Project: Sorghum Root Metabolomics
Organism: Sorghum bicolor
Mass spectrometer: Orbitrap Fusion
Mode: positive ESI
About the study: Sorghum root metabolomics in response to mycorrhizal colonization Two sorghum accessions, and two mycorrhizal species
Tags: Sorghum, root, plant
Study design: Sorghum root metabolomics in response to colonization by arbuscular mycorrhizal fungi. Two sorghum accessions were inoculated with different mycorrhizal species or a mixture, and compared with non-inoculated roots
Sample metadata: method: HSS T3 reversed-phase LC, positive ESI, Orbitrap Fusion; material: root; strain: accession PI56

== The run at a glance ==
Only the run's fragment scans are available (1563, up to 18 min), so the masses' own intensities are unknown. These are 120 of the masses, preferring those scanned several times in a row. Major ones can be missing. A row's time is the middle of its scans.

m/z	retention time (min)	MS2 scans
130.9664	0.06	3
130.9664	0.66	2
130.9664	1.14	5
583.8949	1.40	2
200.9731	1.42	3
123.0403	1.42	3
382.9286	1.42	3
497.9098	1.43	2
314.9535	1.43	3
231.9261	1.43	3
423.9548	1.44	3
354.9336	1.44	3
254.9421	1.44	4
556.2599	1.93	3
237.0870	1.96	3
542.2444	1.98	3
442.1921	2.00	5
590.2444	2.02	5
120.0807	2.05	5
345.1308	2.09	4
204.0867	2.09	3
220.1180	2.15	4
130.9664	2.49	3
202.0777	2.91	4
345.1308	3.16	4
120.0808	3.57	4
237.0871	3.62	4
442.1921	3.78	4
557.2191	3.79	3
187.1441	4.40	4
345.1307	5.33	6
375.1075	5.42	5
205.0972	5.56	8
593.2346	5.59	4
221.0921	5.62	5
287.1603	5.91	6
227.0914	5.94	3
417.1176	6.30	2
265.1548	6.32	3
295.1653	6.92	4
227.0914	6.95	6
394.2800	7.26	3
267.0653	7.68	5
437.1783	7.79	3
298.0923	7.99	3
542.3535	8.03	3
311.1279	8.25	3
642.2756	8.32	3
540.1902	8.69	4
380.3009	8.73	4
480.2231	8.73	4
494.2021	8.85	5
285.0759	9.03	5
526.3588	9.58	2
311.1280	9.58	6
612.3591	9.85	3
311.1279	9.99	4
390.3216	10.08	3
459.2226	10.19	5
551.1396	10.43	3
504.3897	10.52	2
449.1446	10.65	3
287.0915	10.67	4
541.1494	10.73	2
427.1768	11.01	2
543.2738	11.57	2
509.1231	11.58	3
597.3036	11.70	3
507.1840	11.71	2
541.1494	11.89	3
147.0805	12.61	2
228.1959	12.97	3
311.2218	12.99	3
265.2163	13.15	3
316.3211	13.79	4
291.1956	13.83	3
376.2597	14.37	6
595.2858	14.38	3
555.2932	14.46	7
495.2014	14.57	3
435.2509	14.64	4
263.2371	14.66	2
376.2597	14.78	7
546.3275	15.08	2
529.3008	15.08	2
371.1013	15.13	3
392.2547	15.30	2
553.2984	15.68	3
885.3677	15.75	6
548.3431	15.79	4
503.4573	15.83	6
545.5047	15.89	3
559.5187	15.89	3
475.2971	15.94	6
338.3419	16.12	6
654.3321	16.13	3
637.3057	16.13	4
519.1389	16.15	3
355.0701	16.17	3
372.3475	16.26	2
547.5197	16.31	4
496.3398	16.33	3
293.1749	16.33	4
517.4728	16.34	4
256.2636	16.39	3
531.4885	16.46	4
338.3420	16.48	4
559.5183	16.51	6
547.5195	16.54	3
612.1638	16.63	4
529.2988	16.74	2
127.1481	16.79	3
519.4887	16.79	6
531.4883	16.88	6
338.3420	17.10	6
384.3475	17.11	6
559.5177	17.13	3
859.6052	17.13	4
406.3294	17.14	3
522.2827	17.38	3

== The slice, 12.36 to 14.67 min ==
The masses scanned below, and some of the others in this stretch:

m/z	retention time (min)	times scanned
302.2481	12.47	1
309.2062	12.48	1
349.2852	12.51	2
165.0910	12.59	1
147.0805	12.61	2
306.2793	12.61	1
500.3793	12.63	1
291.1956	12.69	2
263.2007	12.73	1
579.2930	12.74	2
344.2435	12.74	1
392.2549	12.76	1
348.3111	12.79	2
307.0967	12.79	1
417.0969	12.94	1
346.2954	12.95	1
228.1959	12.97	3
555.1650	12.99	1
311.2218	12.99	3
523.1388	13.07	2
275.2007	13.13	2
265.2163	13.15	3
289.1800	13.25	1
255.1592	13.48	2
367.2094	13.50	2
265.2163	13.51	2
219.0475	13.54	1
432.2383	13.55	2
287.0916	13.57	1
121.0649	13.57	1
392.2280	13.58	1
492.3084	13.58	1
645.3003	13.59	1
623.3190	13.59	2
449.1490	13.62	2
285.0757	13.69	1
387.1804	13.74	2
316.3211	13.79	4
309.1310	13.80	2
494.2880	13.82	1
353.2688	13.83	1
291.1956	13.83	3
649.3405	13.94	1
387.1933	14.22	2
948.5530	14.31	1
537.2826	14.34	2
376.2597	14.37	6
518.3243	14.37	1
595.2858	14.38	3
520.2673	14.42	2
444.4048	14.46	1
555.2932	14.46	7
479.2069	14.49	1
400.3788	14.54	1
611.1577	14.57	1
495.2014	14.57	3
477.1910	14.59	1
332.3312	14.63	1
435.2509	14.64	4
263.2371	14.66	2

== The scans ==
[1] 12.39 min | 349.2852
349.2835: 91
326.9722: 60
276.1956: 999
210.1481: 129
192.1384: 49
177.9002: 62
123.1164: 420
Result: Ion C21H37N2O2+, likely [M+H]+ of C21H36N2O2; structure open. (p = 0.97).
Fragment ions: 123.1164 = C9H15+ | 192.1384 = C12H18NO+ | 210.1481 = C12H20NO2+ | 276.1956 = C17H26NO2+ loss of C4H11N | 349.2835 = precursor

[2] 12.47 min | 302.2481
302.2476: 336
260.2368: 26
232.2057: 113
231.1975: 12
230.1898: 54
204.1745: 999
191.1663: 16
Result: Composition C20H32NO+; not identified further. (p = 1.00).
Fragment ions: 204.1745 = C14H22N+ loss of C6H10O | 230.1898 = C16H24N+ loss of C4H8O | 232.2057 = C16H26N+ loss of C4H6O | 302.2476 = precursor

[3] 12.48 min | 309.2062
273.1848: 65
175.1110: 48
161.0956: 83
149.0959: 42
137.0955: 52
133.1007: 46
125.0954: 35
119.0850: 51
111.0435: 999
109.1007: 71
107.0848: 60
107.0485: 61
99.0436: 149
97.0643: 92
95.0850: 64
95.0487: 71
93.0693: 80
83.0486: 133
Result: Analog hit: FA 18:3;O2 | [M+H-H2O]+ | delta +15.9949 | +O. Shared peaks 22, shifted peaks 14. Ion formula C18H29O4+. The link is tentative.
Fragment ions: 83.0486 = C5H7O+ | 93.0693 = C7H9+ | 95.0487 = C6H7O+ | 95.0850 = C7H11+ | 97.0643 = C6H9O+ | 99.0436 = C5H7O2+ | 107.0485 = C7H7O+ | 107.0848 = C8H11+ | 109.1007 = C8H13+ | 111.0435 = C6H7O2+ | 119.0850 = C9H11+ | 125.0954 = C8H13O+ | 133.1007 = C10H13+ | 137.0955 = C9H13O+ | 149.0959 = C10H13O+ | 161.0956 = C11H13O+ | 175.1110 = C12H15O+

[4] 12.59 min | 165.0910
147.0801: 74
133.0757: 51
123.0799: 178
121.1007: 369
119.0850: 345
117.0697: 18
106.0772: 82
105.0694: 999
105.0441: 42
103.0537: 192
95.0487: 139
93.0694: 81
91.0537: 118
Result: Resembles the [M+H]+ spectrum of 6-Methylcoumarin (Cc1ccc2oc(=O)ccc2c1, m/z 161.0597); the precursor differs by +H4. 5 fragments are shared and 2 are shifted. So [M+H]+ of C10H12O2. Likely change: four more hydrogens. The link is tentative.
Fragment ions: 91.0537 = C7H7+ loss of C3H6O2 | 95.0487 = C6H7O+ loss of C4H6O | 103.0537 = C8H7+ loss of C2H6O2 | 105.0694 = C8H9+ loss of C2H4O2 | 117.0697 = C9H9+ loss of CH4O2 | 119.0850 = C9H11+ loss of CH2O2 | 121.1007 = C9H13+ loss of CO2

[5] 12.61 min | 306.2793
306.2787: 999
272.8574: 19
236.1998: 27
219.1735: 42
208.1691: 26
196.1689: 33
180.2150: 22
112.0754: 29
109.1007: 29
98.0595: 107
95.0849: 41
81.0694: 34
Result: Ion C20H36NO+, likely [M+H]+ of C20H35NO; structure open. (p = 0.94).
Fragment ions: 81.0694 = C6H9+ | 95.0849 = C7H11+ | 98.0595 = C5H8NO+ | 109.1007 = C8H13+ | 112.0754 = C6H10NO+ | 196.1689 = C12H22NO+ | 208.1691 = C13H22NO+ loss of C7H14 | 219.1735 = C15H23O+ loss of C5H13N | 236.1998 = C15H26NO+ loss of C5H10 | 306.2787 = precursor

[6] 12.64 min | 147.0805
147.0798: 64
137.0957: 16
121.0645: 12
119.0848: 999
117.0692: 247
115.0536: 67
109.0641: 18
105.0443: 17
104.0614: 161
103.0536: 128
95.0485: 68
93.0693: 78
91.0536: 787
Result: Appears at about the same time as scan 4, and the two masses fit one molecule, C10H12O2, as [M+H]+ there and [M+H-H2O]+ here. That would make the ion C10H11O+.
Fragment ions: 91.0536 = C7H7+ loss of C3H4O | 93.0693 = C7H9+ loss of C3H2O | 95.0485 = C6H7O+ loss of C4H4 | 103.0536 = C8H7+ loss of C2H4O | 104.0614 = C8H8+• | 115.0536 = C9H7+ loss of CH4O | 117.0692 = C9H9+ loss of CH2O | 119.0848 = C9H11+ loss of CO | 147.0798 = precursor

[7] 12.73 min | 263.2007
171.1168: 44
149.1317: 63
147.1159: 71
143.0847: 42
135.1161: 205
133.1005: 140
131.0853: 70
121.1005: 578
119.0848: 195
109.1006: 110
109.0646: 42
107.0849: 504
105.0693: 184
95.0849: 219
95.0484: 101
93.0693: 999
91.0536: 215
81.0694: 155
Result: Composition C17H27O2+; not identified further. (p = 1.00).
Fragment ions: 81.0694 = C6H9+ | 91.0536 = C7H7+ | 93.0693 = C7H9+ | 95.0484 = C6H7O+ | 95.0849 = C7H11+ | 105.0693 = C8H9+ | 107.0849 = C8H11+ | 109.0646 = C7H9O+ | 109.1006 = C8H13+ | 119.0848 = C9H11+ | 121.1005 = C9H13+ | 131.0853 = C10H11+ | 133.1005 = C10H13+ | 135.1161 = C10H15+ | 143.0847 = C11H11+ | 147.1159 = C11H15+ | 149.1317 = C11H17+

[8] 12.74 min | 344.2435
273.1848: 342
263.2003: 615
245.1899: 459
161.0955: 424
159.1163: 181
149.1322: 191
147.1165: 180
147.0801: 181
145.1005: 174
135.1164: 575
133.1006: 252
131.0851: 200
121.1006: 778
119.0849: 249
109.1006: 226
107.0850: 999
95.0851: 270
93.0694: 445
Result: Ion C18H34NO5+, likely [M+NH4]+ of C18H30O5; structure open. (p = 0.97).
Fragment ions: 93.0694 = C7H9+ | 95.0851 = C7H11+ | 107.0850 = C8H11+ | 109.1006 = C8H13+ | 119.0849 = C9H11+ | 121.1006 = C9H13+ | 131.0851 = C10H11+ | 133.1006 = C10H13+ | 135.1164 = C10H15+ | 145.1005 = C11H13+ | 147.0801 = C10H11O+ | 147.1165 = C11H15+ | 149.1322 = C11H17+ | 159.1163 = C12H15+ | 161.0955 = C11H13O+ | 245.1899 = C17H25O+ | 263.2003 = C17H27O2+

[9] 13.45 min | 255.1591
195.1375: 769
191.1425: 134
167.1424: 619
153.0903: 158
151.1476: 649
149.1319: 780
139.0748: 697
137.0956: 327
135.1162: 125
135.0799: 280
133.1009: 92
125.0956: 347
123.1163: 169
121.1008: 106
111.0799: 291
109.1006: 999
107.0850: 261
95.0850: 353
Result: Composition C14H23O4+; not identified further. (p = 0.99).
Fragment ions: 95.0850 = C7H11+ | 107.0850 = C8H11+ | 109.1006 = C8H13+ | 111.0799 = C7H11O+ | 121.1008 = C9H13+ | 123.1163 = C9H15+ | 125.0956 = C8H13O+ | 133.1009 = C10H13+ | 135.0799 = C9H11O+ | 135.1162 = C10H15+ | 137.0956 = C9H13O+ | 139.0748 = C8H11O2+ | 149.1319 = C11H17+ | 151.1476 = C11H19+ | 153.0903 = C9H13O2+ | 167.1424 = C11H19O+ loss of C3H4O3 | 191.1425 = C13H19O+ loss of CH2O2 + H2O | 195.1375 = C12H19O2+ loss of C2H4O2

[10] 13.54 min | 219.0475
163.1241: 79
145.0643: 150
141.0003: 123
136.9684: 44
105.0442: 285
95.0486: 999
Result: [M+H]+ of C12H10O2S: Diphenylsulfone, O=S(=O)(c1ccccc1)c1ccccc1. (p = 0.96).
Fragment ions: 95.0486 = C6H7O+ | 141.0003 = C6H5O2S+ loss of C6H6 | 145.0643 = C10H9O+ loss of C2H2OS
Ranked candidates for C12H10O2S [M+H]+: 0.96 Diphenylsulfone, O=S(=O)(c1ccccc1)c1ccccc1 | 0.04 none of these

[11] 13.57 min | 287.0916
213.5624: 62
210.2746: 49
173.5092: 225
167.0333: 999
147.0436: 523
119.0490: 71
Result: Sakuranetin, COc1cc(O)c2c(c1)OC(c1ccc(O)cc1)CC2=O or a close isomer (C16H14O5, [M+H]+). (p = 0.96).
Fragment ions: 119.0490 = C8H7O+ | 147.0436 = C9H7O2+ | 167.0333 = C8H7O4+
Ranked candidates for C16H14O5 [M+H]+: 0.37 Sakuranetin, COc1cc(O)c2c(c1)OC(c1ccc(O)cc1)CC2=O | 0.63 none of these

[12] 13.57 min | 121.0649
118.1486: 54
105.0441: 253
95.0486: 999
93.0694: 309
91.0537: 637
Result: Composition C8H9O+; not identified further. May be an in-source fragment. (p = 1.00).
Fragment ions: 91.0537 = C7H7+ loss of CH2O | 93.0694 = C7H9+ loss of CO | 95.0486 = C6H7O+ loss of C2H2

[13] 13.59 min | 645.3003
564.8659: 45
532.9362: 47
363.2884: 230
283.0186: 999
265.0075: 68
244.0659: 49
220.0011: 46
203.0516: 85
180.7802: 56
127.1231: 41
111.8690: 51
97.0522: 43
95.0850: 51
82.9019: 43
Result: Tentatively the lipid LPI 20:3 (C29H51O12P, [M+Na]+). Another ion of the same compound would help confirm this. (p = 0.65).
Fragment ions: 95.0850 = C7H11+ | 203.0516 = C6H12NaO6+ | 265.0075 = C6H11NaO8P+ | 283.0186 = C6H13NaO9P+ | 363.2884 = C23H39O3+

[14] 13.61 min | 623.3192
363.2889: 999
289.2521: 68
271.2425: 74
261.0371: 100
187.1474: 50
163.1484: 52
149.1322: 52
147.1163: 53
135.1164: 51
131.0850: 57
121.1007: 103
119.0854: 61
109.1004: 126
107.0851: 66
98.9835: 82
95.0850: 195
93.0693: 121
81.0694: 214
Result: Comes out with scan 13, and the two masses fit one molecule, C29H51O12P, as [M+Na]+ there and [M+H]+ here. Tentatively the lipid LPI 20:3 (C29H51O12P, [M+H]+). (p = 0.68).
Fragment ions: 81.0694 = C6H9+ | 93.0693 = C7H9+ | 95.0850 = C7H11+ | 98.9835 = H4O4P+ | 107.0851 = C8H11+ | 109.1004 = C8H13+ | 119.0854 = C9H11+ | 121.1007 = C9H13+ | 131.0850 = C10H11+ | 135.1164 = C10H15+ | 147.1163 = C11H15+ | 149.1322 = C11H17+ | 163.1484 = C12H19+ | 187.1474 = C14H19+ | 289.2521 = C20H33O+ | 363.2889 = C23H39O3+

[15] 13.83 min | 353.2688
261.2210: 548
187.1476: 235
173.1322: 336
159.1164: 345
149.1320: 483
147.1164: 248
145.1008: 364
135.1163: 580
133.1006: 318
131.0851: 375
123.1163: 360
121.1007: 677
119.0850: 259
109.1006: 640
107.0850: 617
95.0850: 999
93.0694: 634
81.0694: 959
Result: Lipid MG 18:3 (C21H36O4, [M+H]+); chains and positions are not fixed. (p = 0.92).
Fragment ions: 81.0694 = C6H9+ | 93.0694 = C7H9+ | 95.0850 = C7H11+ | 107.0850 = C8H11+ | 109.1006 = C8H13+ | 119.0850 = C9H11+ | 121.1007 = C9H13+ | 123.1163 = C9H15+ | 131.0851 = C10H11+ | 133.1006 = C10H13+ | 135.1163 = C10H15+ | 145.1008 = C11H13+ | 147.1164 = C11H15+ | 149.1320 = C11H17+ | 159.1164 = C12H15+ | 173.1322 = C13H17+ | 187.1476 = C14H19+ | 261.2210 = C18H29O+ loss of C3H8O3

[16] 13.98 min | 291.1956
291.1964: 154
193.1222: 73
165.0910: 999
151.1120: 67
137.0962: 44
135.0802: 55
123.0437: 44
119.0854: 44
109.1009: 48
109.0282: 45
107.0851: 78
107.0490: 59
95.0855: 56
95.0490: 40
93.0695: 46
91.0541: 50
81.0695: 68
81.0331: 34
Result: Composition C18H27O3+; not identified further. (p = 1.00).
Fragment ions: 81.0695 = C6H9+ | 91.0541 = C7H7+ | 93.0695 = C7H9+ | 95.0855 = C7H11+ | 107.0490 = C7H7O+ | 107.0851 = C8H11+ | 109.0282 = C6H5O2+ | 109.1009 = C8H13+ | 119.0854 = C9H11+ | 123.0437 = C7H7O2+ | 135.0802 = C9H11O+ | 137.0962 = C9H13O+ | 151.1120 = C10H15O+ | 165.0910 = C10H13O2+ | 193.1222 = C12H17O2+ loss of C6H10O | 291.1964 = precursor

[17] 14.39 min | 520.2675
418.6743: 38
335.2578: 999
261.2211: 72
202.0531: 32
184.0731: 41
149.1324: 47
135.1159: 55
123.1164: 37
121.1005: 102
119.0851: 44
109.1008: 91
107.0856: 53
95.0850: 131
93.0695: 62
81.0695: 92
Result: Tentatively the lipid LPS 18:3 (C24H42NO9P, [M+H]+). (p = 0.68).
Fragment ions: 81.0695 = C6H9+ | 93.0695 = C7H9+ | 95.0850 = C7H11+ | 107.0856 = C8H11+ | 109.1008 = C8H13+ | 119.0851 = C9H11+ | 121.1005 = C9H13+ | 135.1159 = C10H15+ | 149.1324 = C11H17+ | 184.0731 = C5H15NO4P+ | 261.2211 = C18H29O+

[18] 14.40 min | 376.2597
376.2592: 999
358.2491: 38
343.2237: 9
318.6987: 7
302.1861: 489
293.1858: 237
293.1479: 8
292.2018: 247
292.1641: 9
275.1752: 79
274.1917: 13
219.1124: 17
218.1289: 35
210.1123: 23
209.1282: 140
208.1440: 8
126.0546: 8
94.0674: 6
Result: Likely CC(C)(C)C(=O)Nc1cc(NC(=O)C(C)(C)C)cc(NC(=O)C(C)(C)C)c1 (C21H33N3O3, [M+H]+). (p = 0.75).
Fragment ions: 209.1282 = C11H17N2O2+ | 210.1123 = C11H16NO3+ | 275.1752 = C16H23N2O2+ | 292.2018 = C18H28O3+• | 302.1861 = C19H26O3+• | 376.2592 = precursor
Ranked candidates for C21H33N3O3 [M+H]+: 0.75 CC(C)(C)C(=O)Nc1cc(NC(=O)C(C)(C)C)cc(NC(=O)C(C)(C)C)c1 | 0.25 none of these

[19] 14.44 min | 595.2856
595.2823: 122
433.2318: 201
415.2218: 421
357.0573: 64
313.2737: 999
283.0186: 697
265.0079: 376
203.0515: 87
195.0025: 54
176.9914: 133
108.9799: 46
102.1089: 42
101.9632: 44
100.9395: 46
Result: Composition C25H49NaO12P+; not identified further.

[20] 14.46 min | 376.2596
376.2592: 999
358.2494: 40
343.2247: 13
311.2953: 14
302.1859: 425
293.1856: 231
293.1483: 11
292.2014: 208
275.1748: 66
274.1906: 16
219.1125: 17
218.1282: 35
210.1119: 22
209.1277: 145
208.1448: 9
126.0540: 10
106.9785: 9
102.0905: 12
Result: Likely CC(C)(C)C(=O)Nc1cc(NC(=O)C(C)(C)C)cc(NC(=O)C(C)(C)C)c1 (C21H33N3O3, [M+H]+). (p = 0.74).
Fragment ions: 209.1277 = C11H17N2O2+ | 210.1119 = C11H16NO3+ | 218.1282 = C12H16N3O+ | 275.1748 = C16H23N2O2+ | 292.2014 = C16H26N3O2+ loss of C5H8O | 293.1856 = C16H25N2O3+ loss of C5H9N | 302.1859 = C17H24N3O2+ loss of C4H10O | 376.2592 = precursor
Ranked candidates for C21H33N3O3 [M+H]+: 0.74 CC(C)(C)C(=O)Nc1cc(NC(=O)C(C)(C)C)cc(NC(=O)C(C)(C)C)c1 | 0.26 none of these

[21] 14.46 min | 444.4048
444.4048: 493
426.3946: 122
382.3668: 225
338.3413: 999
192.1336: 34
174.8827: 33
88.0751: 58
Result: Ion C26H54NO4+, likely [M+H]+ of C26H53NO4; structure open. (p = 0.84).
Fragment ions: 88.0751 = C4H10NO+ | 338.3413 = C22H44NO+ | 382.3668 = C24H48NO2+ loss of C2H6O2 | 444.4048 = precursor
Ranked candidates for C26H53NO4 [M+H]+: 0.12 CCCCCCCCC=CCCCCCCCCN(CCOCCO)CCOCCO | 0.05 CCCCCCCCC=CCCCCCCCCN(CCOC(C)O)CCOC(C)O | 0.83 none of these

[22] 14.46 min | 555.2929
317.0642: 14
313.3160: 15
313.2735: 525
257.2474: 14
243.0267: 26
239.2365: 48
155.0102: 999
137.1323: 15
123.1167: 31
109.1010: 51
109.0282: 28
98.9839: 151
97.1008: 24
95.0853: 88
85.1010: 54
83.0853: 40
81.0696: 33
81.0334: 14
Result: Likely the lipid LPI 16:0 (C25H49O12P, [M+H-H2O]+). (p = 0.82).
Fragment ions: 83.0853 = C6H11+ | 85.1010 = C6H13+ | 95.0853 = C7H11+ | 98.9839 = H4O4P+ | 109.1010 = C8H13+ | 155.0102 = C3H8O5P+ | 239.2365 = C16H31O+

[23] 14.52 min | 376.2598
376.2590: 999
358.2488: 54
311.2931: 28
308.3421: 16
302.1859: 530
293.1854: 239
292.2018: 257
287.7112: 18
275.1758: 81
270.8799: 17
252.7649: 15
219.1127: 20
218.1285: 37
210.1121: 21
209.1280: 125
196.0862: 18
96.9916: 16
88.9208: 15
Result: Likely CC(C)(C)C(=O)Nc1cc(NC(=O)C(C)(C)C)cc(NC(=O)C(C)(C)C)c1 (C21H33N3O3, [M+H]+). (p = 0.74).
Fragment ions: 209.1280 = C11H17N2O2+ | 218.1285 = C12H16N3O+ | 292.2018 = C18H28O3+• | 293.1854 = C16H25N2O3+ loss of C5H9N | 302.1859 = C17H24N3O2+ loss of C4H10O | 376.2590 = precursor
Ranked candidates for C21H33N3O3 [M+H]+: 0.74 CC(C)(C)C(=O)Nc1cc(NC(=O)C(C)(C)C)cc(NC(=O)C(C)(C)C)c1 | 0.26 none of these

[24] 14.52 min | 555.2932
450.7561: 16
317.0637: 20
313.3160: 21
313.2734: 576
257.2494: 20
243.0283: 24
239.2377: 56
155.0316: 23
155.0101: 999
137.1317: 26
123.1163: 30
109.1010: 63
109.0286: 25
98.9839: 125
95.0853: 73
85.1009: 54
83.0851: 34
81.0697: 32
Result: Likely the lipid LPI 16:0 (C25H49O12P, [M+H-H2O]+). (p = 0.82).
Fragment ions: 85.1009 = C6H13+ | 95.0853 = C7H11+ | 98.9839 = H4O4P+ | 109.1010 = C8H13+ | 155.0101 = C3H8O5P+ | 313.2734 = C19H37O3+

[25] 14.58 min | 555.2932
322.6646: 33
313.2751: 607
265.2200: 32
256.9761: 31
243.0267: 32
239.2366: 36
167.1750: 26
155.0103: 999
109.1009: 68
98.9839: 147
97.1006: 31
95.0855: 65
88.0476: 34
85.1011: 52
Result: Likely the lipid LPI 16:0 (C25H49O12P, [M+H-H2O]+). (p = 0.80).
Fragment ions: 85.1011 = C6H13+ | 95.0855 = C7H11+ | 98.9839 = H4O4P+ | 109.1009 = C8H13+ | 155.0103 = C3H8O5P+

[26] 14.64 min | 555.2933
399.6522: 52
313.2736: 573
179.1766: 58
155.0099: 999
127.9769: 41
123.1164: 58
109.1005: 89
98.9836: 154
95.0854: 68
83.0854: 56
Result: Likely the lipid LPI 16:0 (C25H49O12P, [M+H-H2O]+). (p = 0.80).
Fragment ions: 83.0854 = C6H11+ | 95.0854 = C7H11+ | 98.9836 = H4O4P+ | 109.1005 = C8H13+ | 123.1164 = C9H15+ | 155.0099 = C3H8O5P+

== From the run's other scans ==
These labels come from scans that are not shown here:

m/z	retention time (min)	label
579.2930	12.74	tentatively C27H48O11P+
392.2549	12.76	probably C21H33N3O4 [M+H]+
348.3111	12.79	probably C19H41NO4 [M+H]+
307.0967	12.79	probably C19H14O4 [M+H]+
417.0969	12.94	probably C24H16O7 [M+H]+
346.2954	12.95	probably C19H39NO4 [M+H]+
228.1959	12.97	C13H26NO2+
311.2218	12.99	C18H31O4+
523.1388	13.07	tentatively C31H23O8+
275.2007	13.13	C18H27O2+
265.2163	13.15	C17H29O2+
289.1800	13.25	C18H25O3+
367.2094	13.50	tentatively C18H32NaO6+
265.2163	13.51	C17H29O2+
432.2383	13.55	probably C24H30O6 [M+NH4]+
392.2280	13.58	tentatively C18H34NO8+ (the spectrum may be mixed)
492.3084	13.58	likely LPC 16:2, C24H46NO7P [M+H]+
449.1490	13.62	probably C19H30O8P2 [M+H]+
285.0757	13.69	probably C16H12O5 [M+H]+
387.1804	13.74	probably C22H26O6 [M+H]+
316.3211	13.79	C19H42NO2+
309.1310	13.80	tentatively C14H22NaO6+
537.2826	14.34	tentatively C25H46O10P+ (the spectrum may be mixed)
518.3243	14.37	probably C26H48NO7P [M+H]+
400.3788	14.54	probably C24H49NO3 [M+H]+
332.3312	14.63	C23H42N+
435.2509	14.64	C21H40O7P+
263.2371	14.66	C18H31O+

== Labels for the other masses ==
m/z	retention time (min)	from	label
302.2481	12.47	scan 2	C20H32NO+
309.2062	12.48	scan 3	C18H29O4+
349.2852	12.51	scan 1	probably C21H36N2O2 [M+H]+
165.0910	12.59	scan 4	probably C10H12O2 [M+H]+
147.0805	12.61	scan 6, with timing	probably [M+H-H2O]+ of the molecule that gives 165.0910 (C10H12O2)
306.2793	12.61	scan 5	probably C20H35NO [M+H]+
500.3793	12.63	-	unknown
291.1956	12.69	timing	probably [M+H-2H2O]+ of the molecule that gives 344.2435 (C18H30O5)
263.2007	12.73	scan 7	C17H27O2+
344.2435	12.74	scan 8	probably C18H30O5 [M+NH4]+
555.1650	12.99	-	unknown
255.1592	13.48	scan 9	C14H23O4+
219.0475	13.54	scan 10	Diphenylsulfone, C12H10O2S [M+H]+, usually a lab contaminant
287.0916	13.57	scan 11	Sakuranetin or an isomer, C16H14O5 [M+H]+
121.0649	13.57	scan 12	C8H9O+
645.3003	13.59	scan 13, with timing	probably [M+Na]+ of the molecule that gives 623.3190 (tentatively LPI 20:3)
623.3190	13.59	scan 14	tentatively LPI 20:3, C29H51O12P [M+H]+
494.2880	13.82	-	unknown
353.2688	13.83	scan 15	MG 18:3, C21H36O4 [M+H]+
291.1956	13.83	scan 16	C18H27O3+
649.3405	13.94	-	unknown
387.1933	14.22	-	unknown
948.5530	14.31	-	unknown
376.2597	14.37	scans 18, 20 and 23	likely CC(C)(C)C(=O)Nc1cc(NC(=O)C(C)(C)C)cc(NC(=O)C(C)(C)C)c1, C21H33N3O3 [M+H]+, usually a lab contaminant
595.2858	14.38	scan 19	probably C25H49NaO12P+
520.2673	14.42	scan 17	tentatively LPS 18:3, C24H42NO9P [M+H]+
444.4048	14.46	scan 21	probably C26H53NO4 [M+H]+
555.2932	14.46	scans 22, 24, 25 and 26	likely LPI 16:0, C25H49O12P [M+H-H2O]+
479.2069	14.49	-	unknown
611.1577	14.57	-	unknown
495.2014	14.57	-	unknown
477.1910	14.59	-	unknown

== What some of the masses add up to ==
- At 12.59 min, 2 masses probably come from one molecule, C10H12O2: 165.0910 [M+H]+ and 147.0805 [M+H-H2O]+.
- At 12.74 min, 2 masses probably come from one molecule, C18H30O5: 344.2435 [M+NH4]+ and 291.1956 [M+H-2H2O]+.
- At 13.59 min, 2 masses probably come from one molecule, tentatively LPI 20:3 (C29H51O12P): 623.3190 [M+H]+ and 645.3003 [M+Na]+.